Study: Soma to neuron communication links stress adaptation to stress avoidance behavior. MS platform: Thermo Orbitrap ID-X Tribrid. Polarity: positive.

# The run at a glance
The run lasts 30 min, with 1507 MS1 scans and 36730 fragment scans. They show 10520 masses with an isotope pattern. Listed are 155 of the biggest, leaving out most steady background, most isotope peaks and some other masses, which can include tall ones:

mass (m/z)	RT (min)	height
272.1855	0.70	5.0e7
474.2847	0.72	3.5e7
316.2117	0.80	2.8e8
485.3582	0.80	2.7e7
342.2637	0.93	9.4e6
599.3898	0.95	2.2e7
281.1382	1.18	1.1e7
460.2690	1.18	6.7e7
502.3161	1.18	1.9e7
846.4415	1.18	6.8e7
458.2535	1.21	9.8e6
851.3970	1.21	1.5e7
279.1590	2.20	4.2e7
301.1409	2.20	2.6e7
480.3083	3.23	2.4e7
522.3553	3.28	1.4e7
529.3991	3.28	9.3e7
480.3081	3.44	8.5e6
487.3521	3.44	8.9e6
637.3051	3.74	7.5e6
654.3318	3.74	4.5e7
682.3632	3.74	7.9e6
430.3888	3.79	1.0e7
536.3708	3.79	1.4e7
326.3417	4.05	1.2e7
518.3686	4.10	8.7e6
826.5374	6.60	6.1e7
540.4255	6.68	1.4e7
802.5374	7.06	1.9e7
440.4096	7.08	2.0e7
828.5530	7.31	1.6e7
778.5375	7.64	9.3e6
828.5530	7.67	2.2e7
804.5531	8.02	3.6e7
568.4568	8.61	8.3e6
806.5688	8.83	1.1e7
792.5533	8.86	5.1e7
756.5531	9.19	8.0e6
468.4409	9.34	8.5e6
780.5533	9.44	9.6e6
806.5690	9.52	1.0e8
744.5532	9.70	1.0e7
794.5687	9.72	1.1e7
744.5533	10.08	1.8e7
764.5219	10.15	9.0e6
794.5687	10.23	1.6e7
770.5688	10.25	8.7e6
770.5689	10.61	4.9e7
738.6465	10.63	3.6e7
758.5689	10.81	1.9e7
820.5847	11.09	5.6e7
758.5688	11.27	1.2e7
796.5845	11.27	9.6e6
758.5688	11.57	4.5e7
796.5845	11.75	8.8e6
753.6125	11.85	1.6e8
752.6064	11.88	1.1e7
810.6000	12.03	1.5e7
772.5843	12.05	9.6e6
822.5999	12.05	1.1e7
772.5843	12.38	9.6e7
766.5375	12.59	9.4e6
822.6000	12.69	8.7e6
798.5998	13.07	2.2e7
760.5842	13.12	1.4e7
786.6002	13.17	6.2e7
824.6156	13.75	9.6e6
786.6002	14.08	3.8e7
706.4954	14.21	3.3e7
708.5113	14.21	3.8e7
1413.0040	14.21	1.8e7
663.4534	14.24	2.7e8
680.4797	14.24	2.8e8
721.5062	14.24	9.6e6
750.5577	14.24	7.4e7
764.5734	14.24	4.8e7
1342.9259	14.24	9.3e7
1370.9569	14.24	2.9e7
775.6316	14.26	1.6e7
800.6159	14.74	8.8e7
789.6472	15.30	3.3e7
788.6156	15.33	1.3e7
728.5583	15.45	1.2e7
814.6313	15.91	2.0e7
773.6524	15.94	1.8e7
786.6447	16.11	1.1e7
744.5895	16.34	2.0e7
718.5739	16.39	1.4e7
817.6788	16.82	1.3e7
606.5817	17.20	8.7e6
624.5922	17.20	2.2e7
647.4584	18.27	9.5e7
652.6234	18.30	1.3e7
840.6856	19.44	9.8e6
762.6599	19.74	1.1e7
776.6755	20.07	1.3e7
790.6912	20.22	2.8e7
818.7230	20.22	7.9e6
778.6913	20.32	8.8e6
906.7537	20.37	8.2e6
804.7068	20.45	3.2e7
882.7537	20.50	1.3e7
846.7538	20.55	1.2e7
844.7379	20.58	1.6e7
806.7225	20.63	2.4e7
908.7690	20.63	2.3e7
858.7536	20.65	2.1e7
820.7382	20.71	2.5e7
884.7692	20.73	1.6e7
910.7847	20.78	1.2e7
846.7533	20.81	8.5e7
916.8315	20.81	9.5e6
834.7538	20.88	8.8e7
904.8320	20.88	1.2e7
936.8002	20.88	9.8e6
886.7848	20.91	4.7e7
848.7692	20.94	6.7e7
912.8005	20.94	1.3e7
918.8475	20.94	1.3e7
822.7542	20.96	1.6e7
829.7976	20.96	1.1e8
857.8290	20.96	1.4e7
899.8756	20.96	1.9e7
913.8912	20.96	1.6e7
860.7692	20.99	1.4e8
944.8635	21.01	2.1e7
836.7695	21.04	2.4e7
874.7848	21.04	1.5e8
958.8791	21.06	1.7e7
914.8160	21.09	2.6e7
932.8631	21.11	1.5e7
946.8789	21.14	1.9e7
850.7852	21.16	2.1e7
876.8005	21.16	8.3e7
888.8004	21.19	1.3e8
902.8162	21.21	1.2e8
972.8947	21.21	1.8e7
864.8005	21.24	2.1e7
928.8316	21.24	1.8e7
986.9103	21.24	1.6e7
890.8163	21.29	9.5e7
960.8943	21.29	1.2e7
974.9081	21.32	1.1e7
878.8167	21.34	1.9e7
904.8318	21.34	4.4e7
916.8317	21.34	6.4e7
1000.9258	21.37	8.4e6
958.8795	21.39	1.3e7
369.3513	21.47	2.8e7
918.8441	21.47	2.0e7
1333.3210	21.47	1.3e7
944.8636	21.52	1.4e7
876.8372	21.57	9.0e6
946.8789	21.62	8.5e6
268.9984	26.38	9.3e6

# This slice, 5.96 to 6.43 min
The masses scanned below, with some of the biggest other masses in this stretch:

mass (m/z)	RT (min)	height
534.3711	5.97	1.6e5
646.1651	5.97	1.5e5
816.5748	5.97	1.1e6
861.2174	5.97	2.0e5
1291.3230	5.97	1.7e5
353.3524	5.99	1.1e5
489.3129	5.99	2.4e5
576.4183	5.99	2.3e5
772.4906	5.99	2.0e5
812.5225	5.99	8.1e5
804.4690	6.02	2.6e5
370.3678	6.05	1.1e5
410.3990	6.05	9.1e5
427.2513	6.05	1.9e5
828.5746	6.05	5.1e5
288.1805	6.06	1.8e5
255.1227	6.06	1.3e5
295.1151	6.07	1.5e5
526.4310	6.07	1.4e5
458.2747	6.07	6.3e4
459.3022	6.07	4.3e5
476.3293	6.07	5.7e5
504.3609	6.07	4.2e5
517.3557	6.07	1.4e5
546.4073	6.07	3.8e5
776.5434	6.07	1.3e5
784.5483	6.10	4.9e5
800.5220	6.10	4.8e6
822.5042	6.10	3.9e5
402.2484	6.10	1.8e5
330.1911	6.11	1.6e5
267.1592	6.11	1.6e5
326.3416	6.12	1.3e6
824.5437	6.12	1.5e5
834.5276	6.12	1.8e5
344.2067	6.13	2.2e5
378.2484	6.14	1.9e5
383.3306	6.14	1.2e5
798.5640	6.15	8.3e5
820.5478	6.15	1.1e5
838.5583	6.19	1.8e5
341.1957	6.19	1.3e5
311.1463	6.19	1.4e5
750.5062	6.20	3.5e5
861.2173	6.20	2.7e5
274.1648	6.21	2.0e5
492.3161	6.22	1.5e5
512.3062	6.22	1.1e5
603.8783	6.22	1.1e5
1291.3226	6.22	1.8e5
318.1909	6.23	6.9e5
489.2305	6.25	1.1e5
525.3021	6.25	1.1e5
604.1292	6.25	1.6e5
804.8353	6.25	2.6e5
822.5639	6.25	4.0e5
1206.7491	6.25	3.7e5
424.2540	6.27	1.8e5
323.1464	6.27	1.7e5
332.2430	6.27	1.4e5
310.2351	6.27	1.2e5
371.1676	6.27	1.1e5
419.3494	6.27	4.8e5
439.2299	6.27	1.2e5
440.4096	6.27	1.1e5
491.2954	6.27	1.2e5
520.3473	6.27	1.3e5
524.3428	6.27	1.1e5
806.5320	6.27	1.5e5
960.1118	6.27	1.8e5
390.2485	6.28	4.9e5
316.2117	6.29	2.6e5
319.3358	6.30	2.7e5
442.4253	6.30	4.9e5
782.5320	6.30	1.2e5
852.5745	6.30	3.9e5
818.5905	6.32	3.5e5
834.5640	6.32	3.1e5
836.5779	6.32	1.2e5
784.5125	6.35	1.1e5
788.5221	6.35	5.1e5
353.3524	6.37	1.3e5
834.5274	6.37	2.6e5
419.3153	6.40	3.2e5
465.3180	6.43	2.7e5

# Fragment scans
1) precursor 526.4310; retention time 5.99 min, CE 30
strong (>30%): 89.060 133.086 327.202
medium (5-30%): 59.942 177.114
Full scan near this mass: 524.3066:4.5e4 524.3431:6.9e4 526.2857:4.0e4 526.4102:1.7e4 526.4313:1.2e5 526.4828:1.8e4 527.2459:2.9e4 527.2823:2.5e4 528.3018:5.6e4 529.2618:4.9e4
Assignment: Ion formula probably C27H60NO8+. Estimated probability 0.53. Class: Organooxygen compounds.
Fragment ions:
- 327.202 C14H31O8+

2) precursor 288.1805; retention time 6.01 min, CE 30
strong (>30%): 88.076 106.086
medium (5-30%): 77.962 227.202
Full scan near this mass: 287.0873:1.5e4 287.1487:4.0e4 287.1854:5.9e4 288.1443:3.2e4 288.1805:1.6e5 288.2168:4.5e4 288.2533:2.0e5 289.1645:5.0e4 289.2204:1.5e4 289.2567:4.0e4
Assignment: The ion is C14H26NO5+. This scan alone may not settle the call. Estimated probability 0.96. The spectrum may be mixed.
Fragment ions:
- 88.076 C4H10NO+
- 106.086 C4H12NO2+

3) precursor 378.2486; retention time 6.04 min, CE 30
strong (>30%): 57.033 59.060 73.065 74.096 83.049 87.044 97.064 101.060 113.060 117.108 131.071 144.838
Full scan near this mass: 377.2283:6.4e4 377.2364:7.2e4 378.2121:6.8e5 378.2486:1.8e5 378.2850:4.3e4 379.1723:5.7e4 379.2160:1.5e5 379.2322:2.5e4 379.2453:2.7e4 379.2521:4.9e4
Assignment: The ion is C18H36NO7+. This scan alone may not settle the call. Estimated probability 0.96. The spectrum may be mixed.
Fragment ions:
- 57.033 C3H5O+
- 73.065 C4H9O+
- 83.049 C5H7O+
- 87.044 C4H7O2+
- 97.064 C6H9O+
- 101.060 C5H9O2+
- 113.060 C6H9O2+
- 131.071 C6H11O3+

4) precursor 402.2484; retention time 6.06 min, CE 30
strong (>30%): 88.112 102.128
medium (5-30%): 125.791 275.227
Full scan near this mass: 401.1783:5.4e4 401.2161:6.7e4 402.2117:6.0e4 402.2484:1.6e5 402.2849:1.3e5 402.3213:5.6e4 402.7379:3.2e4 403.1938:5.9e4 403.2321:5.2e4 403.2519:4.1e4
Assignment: Ion formula probably C20H36NO7+. This ion alone may not settle the call. Estimated probability 0.78. The spectrum may be mixed.
Fragment ions:
- 88.112 C5H14N+
- 102.128 C6H16N+

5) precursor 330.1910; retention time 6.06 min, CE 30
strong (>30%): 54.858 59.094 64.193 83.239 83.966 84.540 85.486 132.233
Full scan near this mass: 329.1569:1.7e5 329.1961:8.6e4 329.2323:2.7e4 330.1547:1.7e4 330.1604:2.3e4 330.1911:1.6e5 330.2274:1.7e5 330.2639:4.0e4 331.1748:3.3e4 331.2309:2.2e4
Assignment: Ion formula probably C16H28NO6+. This scan alone may not settle the call. Some main peaks are unassigned, so the spectrum may be mixed. The spectrum may be mixed.

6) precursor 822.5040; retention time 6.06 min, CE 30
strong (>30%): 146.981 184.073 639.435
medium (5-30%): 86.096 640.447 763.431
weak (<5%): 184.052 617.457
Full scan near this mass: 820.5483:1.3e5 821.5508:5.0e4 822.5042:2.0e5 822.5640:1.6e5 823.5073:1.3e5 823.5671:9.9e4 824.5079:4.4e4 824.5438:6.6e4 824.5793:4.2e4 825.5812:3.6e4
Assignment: The ion is C46H74NNaO8P+. Estimated probability 0.98.
Fragment ions:
- 86.096 C5H12N+
- 146.981 C2H5NaO4P+
- 617.457 C41H61O4+
- 639.435 C34H65NaO7P+
- 763.431 C43H65NaO8P+ (C3H9N lost)

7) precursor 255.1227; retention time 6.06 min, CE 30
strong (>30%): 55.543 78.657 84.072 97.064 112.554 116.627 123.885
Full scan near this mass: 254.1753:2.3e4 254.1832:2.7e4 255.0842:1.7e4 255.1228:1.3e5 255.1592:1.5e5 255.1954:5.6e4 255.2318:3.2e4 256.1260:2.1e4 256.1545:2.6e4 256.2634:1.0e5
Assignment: Ion formula probably C13H19O5+. This ion alone may not settle the call. Some main peaks are unassigned, so the spectrum may be mixed. The spectrum may be mixed.

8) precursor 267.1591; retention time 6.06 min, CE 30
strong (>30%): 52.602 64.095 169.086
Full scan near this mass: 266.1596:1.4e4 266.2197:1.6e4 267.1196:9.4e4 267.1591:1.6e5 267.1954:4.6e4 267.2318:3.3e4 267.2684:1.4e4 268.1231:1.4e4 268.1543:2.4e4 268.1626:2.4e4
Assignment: The ion is C15H23O4+. This scan alone may not settle the call. The spectrum may be mixed.

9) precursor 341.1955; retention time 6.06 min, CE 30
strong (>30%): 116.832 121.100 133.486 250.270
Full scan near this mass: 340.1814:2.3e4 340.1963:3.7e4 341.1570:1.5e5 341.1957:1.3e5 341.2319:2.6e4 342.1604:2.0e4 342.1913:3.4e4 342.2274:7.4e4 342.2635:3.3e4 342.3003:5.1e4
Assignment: Ion formula probably C18H29O6+. This ion alone may not settle the call. Some main peaks are unassigned, so the spectrum may be mixed. The spectrum may be mixed.

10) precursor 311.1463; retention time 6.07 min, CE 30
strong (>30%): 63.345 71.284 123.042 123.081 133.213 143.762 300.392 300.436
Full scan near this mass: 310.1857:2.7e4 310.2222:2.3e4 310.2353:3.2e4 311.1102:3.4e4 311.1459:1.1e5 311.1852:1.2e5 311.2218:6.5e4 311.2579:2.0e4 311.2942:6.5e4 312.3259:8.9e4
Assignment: Ion formula probably C14H24NaO6+. This ion alone may not settle the call. Some main peaks are unassigned, so the spectrum may be mixed. The spectrum may be mixed.

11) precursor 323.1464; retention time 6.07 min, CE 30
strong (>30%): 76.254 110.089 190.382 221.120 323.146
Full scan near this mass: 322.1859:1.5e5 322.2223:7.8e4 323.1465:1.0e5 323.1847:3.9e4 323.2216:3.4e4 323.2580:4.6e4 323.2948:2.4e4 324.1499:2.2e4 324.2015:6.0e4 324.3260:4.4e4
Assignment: The ion is C15H24NaO6+. This ion alone may not settle the call. Some main peaks are unassigned, so the spectrum may be mixed. The spectrum may be mixed.

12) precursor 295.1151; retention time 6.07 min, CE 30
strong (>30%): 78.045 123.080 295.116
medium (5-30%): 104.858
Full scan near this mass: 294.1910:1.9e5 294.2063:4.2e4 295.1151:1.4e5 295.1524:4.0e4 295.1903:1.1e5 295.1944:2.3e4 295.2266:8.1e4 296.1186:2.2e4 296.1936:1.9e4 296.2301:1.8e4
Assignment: Likely formula C13H20O6 ([M+Na]+, ion C13H20NaO6+). This ion alone may not settle the call. Estimated probability 0.86. The spectrum may be mixed.
Fragment ions:
- 78.045 C6H6+•
- 123.080 C8H11O+
- 295.116 precursor

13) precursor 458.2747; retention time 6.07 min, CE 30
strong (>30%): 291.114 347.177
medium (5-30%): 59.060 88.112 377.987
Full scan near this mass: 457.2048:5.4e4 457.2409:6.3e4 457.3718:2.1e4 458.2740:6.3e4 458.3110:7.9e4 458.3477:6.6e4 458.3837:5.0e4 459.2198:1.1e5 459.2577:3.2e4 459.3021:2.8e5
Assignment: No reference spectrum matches. Formula: undetermined. Low-mass fragments fit 88.112 C5H14N+, 59.060 C2H7N2+. The spectrum may be mixed.

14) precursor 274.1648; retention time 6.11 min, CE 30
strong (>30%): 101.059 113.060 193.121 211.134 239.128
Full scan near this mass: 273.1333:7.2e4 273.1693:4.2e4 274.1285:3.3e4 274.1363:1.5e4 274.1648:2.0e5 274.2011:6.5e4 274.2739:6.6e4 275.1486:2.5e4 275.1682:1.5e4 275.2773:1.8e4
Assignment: The ion is C13H24NO5+. Estimated probability 0.98.
Fragment ions:
- 101.059 C5H9O2+
- 113.060 C6H9O2+
- 193.121 C12H17O2+
- 239.128 C13H19O4+ (H2O + NH3 lost)

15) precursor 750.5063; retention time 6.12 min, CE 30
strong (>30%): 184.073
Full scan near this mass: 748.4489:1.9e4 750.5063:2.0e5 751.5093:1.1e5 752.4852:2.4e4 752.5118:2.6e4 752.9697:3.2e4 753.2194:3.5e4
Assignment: PC 34:6, C42H72NO8P, [M+H]+; phosphatidylcholine by its class-specific fragments. Sum composition; the individual chains are not resolved.
Fragment ions:
- 184.073 C5H15NO4P+

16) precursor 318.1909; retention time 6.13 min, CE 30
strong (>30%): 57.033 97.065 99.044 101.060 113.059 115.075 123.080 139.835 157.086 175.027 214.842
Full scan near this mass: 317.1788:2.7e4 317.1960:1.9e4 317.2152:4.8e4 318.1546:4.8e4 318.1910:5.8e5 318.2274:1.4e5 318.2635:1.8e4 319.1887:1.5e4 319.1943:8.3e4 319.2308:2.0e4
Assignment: Ion formula probably C15H28NO6+. Estimated probability 0.87.
Fragment ions:
- 57.033 C3H5O+
- 97.065 C6H9O+
- 99.044 C5H7O2+
- 101.060 C5H9O2+
- 113.059 C6H9O2+
- 115.075 C6H11O2+
- 123.080 C8H11O+
- 157.086 C8H13O3+

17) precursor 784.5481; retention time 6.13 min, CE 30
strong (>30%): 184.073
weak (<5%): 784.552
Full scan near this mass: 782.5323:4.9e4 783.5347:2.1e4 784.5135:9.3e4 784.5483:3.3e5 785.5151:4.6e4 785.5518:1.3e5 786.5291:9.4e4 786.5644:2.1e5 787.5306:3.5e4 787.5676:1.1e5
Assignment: Ion formula probably C43H79NO9P+.
Fragment ions:
- 184.073 C5H15NO4P+
- 784.552 precursor

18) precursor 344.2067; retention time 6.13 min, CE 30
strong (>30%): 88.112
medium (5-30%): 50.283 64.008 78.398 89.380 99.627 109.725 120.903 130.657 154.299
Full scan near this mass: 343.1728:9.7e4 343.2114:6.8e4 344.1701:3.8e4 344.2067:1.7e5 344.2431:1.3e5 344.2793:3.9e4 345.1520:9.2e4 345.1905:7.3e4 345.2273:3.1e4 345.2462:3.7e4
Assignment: Ion formula probably C17H30NO6+. This ion alone may not settle the call. Some main peaks are unassigned, so the spectrum may be mixed. The spectrum may be mixed.

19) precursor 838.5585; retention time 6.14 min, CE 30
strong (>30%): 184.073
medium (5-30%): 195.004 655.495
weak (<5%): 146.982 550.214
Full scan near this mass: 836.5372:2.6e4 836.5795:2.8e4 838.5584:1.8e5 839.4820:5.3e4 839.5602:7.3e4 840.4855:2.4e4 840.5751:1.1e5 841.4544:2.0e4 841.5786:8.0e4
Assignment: The ion is C44H82NNaO10P+. This ion alone may not settle the call. Estimated probability 0.91.
Fragment ions:
- 146.982 C2H5NaO4P+

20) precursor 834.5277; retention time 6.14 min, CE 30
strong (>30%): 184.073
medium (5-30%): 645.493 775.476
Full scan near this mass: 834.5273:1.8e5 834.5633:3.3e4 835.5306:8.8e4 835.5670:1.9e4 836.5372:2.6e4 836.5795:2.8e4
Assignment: Ion formula probably C46H77NO10P+. Estimated probability 0.79.
Fragment ions:
- 184.073 C5H15NO4P+

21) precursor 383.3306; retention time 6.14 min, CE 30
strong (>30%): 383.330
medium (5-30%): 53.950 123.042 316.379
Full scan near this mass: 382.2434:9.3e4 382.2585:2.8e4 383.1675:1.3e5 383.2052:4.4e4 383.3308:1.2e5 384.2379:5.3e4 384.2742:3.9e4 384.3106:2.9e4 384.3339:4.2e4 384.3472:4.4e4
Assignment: Ion formula probably C27H43O+. This scan alone may not settle the call. The spectrum may be mixed.

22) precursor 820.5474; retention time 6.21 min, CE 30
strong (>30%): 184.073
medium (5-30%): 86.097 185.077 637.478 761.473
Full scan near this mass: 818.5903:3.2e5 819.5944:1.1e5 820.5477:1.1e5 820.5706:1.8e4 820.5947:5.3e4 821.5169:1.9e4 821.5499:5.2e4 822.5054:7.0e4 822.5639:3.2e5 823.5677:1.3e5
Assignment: The ion is C44H80NNaO9P+. This ion alone may not settle the call. Estimated probability 0.92.
Fragment ions:
- 86.097 C5H12N+
- 761.473 C41H71NaO9P+ (C3H9N lost)

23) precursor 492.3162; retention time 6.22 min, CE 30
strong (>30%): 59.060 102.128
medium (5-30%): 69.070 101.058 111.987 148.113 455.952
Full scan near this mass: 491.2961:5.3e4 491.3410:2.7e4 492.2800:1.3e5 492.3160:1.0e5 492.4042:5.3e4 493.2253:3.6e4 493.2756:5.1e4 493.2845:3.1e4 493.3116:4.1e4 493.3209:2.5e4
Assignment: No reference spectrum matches. Formula: undetermined. Low-mass fragments fit 102.128 C6H16N+, 69.070 C5H9+, 59.060 C2H7N2+. The spectrum may be mixed.

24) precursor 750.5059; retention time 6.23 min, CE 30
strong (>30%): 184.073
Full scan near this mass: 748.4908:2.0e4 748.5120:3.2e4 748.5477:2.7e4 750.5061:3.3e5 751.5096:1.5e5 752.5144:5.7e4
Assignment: phosphatidylcholine; PC 34:6; C42H72NO8P; [M+H]+.
Fragment ions:
- 184.073 C5H15NO4P+

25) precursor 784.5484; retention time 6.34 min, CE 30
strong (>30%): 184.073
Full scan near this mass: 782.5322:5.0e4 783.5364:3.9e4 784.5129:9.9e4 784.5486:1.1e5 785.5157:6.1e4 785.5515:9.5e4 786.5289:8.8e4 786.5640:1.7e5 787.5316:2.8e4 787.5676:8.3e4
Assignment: Ion formula probably C43H79NO9P+.
Fragment ions:
- 184.073 C5H15NO4P+

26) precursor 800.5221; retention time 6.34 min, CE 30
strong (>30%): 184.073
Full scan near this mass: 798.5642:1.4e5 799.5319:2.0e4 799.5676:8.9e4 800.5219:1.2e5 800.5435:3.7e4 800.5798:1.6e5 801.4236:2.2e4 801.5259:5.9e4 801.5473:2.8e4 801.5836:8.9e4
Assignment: Likely formula C46H74NO8P ([M+H]+, ion C46H75NO8P+). Estimated probability 0.96. Class: Glycerophospholipids.
Fragment ions:
- 184.073 C5H15NO4P+

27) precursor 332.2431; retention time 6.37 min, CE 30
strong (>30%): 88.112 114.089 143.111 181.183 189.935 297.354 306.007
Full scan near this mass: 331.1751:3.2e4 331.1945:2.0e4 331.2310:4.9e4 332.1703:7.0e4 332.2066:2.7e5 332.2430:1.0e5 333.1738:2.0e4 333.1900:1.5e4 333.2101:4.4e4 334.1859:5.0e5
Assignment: Ion formula probably C17H34NO5+. This scan alone may not settle the call. Some main peaks are unassigned, so the spectrum may be mixed. The spectrum may be mixed.

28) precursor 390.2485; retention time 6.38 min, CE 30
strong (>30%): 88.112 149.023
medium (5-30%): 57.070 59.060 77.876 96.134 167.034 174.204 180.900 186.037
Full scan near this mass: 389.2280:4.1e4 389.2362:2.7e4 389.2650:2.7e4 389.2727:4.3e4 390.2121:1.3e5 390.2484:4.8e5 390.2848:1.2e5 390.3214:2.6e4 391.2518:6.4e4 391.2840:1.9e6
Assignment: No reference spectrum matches. Formula: undetermined. Low-mass fragments fit 88.112 C5H14N+, 59.060 C2H7N2+, 57.070 C4H9+.

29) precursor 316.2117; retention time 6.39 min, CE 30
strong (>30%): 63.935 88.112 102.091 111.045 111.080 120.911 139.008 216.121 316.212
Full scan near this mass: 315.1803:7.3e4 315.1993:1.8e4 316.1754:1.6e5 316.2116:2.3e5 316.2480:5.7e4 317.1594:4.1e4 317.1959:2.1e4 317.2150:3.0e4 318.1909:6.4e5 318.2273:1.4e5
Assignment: Ion formula probably C16H30NO5+. This scan alone may not settle the call. Estimated probability 0.83.
Fragment ions:
- 88.112 C5H14N+
- 102.091 C5H12NO+
- 111.045 C6H7O2+
- 111.080 C7H11O+
- 316.212 precursor

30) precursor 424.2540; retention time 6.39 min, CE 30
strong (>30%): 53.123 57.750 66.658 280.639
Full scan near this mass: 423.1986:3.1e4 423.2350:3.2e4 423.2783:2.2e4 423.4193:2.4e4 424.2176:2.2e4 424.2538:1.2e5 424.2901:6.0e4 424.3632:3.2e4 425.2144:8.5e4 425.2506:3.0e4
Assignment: Ion formula probably C19H38NO9+. This ion alone may not settle the call. Some main peaks are unassigned, so the spectrum may be mixed. The spectrum may be mixed.

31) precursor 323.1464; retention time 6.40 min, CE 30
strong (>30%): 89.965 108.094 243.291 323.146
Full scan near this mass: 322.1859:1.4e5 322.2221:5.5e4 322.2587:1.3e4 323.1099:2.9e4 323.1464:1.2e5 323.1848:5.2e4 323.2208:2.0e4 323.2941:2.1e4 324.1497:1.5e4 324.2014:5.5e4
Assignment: Ion formula probably C15H24NaO6+. This ion alone may not settle the call. The spectrum may be mixed.

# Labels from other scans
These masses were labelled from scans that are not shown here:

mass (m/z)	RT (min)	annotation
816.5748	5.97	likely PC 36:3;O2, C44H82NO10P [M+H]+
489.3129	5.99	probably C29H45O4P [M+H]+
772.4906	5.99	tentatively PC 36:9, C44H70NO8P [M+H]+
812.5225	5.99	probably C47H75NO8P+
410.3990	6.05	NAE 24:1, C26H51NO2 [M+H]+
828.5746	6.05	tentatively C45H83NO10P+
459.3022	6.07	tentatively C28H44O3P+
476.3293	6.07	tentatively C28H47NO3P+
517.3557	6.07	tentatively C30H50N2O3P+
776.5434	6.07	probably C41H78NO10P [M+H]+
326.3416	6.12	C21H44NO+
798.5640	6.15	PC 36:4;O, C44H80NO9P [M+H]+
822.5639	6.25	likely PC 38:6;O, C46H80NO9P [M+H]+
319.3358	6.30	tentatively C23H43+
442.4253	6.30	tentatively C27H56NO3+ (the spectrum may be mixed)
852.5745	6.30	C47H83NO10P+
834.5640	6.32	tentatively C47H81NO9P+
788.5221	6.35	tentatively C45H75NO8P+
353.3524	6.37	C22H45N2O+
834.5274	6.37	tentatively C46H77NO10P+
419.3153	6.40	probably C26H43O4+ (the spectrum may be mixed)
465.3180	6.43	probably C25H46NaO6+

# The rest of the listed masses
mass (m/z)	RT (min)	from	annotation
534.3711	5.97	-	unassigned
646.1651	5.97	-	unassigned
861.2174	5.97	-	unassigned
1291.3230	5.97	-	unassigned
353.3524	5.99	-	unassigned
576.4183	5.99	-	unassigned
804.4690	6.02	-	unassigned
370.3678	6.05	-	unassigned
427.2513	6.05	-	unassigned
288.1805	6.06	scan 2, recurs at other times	probably C14H26NO5+ (the spectrum may be mixed) (perhaps background, or a peak's tail)
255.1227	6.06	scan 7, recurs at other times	tentatively C13H19O5+ (the spectrum may be mixed) (perhaps background, or a peak's tail)
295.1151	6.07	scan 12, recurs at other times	probably C13H20O6 [M+Na]+ (the spectrum may be mixed) (perhaps background, or a peak's tail)
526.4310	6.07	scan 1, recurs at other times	tentatively C27H60NO8+ (perhaps background, or a peak's tail)
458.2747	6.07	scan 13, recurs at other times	unassigned (perhaps background, or a peak's tail)
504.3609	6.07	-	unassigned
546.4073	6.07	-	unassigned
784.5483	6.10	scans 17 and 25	tentatively C43H79NO9P+
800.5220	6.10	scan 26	probably C46H74NO8P [M+H]+
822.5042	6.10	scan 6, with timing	probably [M+Na]+ of the molecule that gives 800.5220 (C46H74NO8P)
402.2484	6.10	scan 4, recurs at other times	tentatively C20H36NO7+ (the spectrum may be mixed) (perhaps background, or a peak's tail)
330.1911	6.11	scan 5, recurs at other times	tentatively C16H28NO6+ (the spectrum may be mixed) (perhaps background, or a peak's tail)
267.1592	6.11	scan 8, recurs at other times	probably C15H23O4+ (the spectrum may be mixed) (perhaps background, or a peak's tail)
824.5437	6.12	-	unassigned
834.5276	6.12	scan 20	tentatively C46H77NO10P+
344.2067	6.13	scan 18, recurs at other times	tentatively C17H30NO6+ (the spectrum may be mixed) (perhaps background, or a peak's tail)
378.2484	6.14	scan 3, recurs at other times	probably C18H36NO7+ (the spectrum may be mixed) (perhaps background, or a peak's tail)
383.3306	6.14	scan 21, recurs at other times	tentatively C27H43O+ (the spectrum may be mixed) (perhaps background, or a peak's tail)
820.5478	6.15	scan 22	probably C44H80NNaO9P+
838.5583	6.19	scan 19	probably C44H82NNaO10P+
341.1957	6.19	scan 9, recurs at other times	tentatively C18H29O6+ (the spectrum may be mixed) (perhaps background, or a peak's tail)
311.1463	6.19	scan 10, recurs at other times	tentatively C14H24NaO6+ (the spectrum may be mixed) (perhaps background, or a peak's tail)
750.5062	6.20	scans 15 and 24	PC 34:6, C42H72NO8P [M+H]+
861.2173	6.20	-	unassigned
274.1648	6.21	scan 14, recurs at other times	C13H24NO5+ (perhaps background, or a peak's tail)
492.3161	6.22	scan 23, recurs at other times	unassigned (perhaps background, or a peak's tail)
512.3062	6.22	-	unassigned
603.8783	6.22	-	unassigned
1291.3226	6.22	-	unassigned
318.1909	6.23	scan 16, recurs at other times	tentatively C15H28NO6+ (perhaps background, or a peak's tail)
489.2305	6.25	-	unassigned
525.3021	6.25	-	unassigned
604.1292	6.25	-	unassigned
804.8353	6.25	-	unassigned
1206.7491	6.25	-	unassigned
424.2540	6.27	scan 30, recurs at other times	tentatively C19H38NO9+ (the spectrum may be mixed) (perhaps background, or a peak's tail)
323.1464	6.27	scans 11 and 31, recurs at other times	probably C15H24NaO6+ (the spectrum may be mixed) (perhaps background, or a peak's tail)
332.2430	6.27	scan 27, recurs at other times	tentatively C17H34NO5+ (the spectrum may be mixed) (perhaps background, or a peak's tail)
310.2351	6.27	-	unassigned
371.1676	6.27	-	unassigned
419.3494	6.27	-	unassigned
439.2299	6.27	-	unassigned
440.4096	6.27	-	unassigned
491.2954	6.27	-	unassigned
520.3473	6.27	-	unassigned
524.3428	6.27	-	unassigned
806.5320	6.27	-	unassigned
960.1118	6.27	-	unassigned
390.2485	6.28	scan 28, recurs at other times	unassigned (perhaps background, or a peak's tail)
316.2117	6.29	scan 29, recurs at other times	tentatively C16H30NO5+ (perhaps background, or a peak's tail)
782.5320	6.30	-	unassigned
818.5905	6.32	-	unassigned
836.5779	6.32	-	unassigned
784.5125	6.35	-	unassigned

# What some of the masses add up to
- At 6.10 min, 2 masses probably come from one molecule, C46H74NO8P: 800.5220 [M+H]+ and 822.5042 [M+Na]+.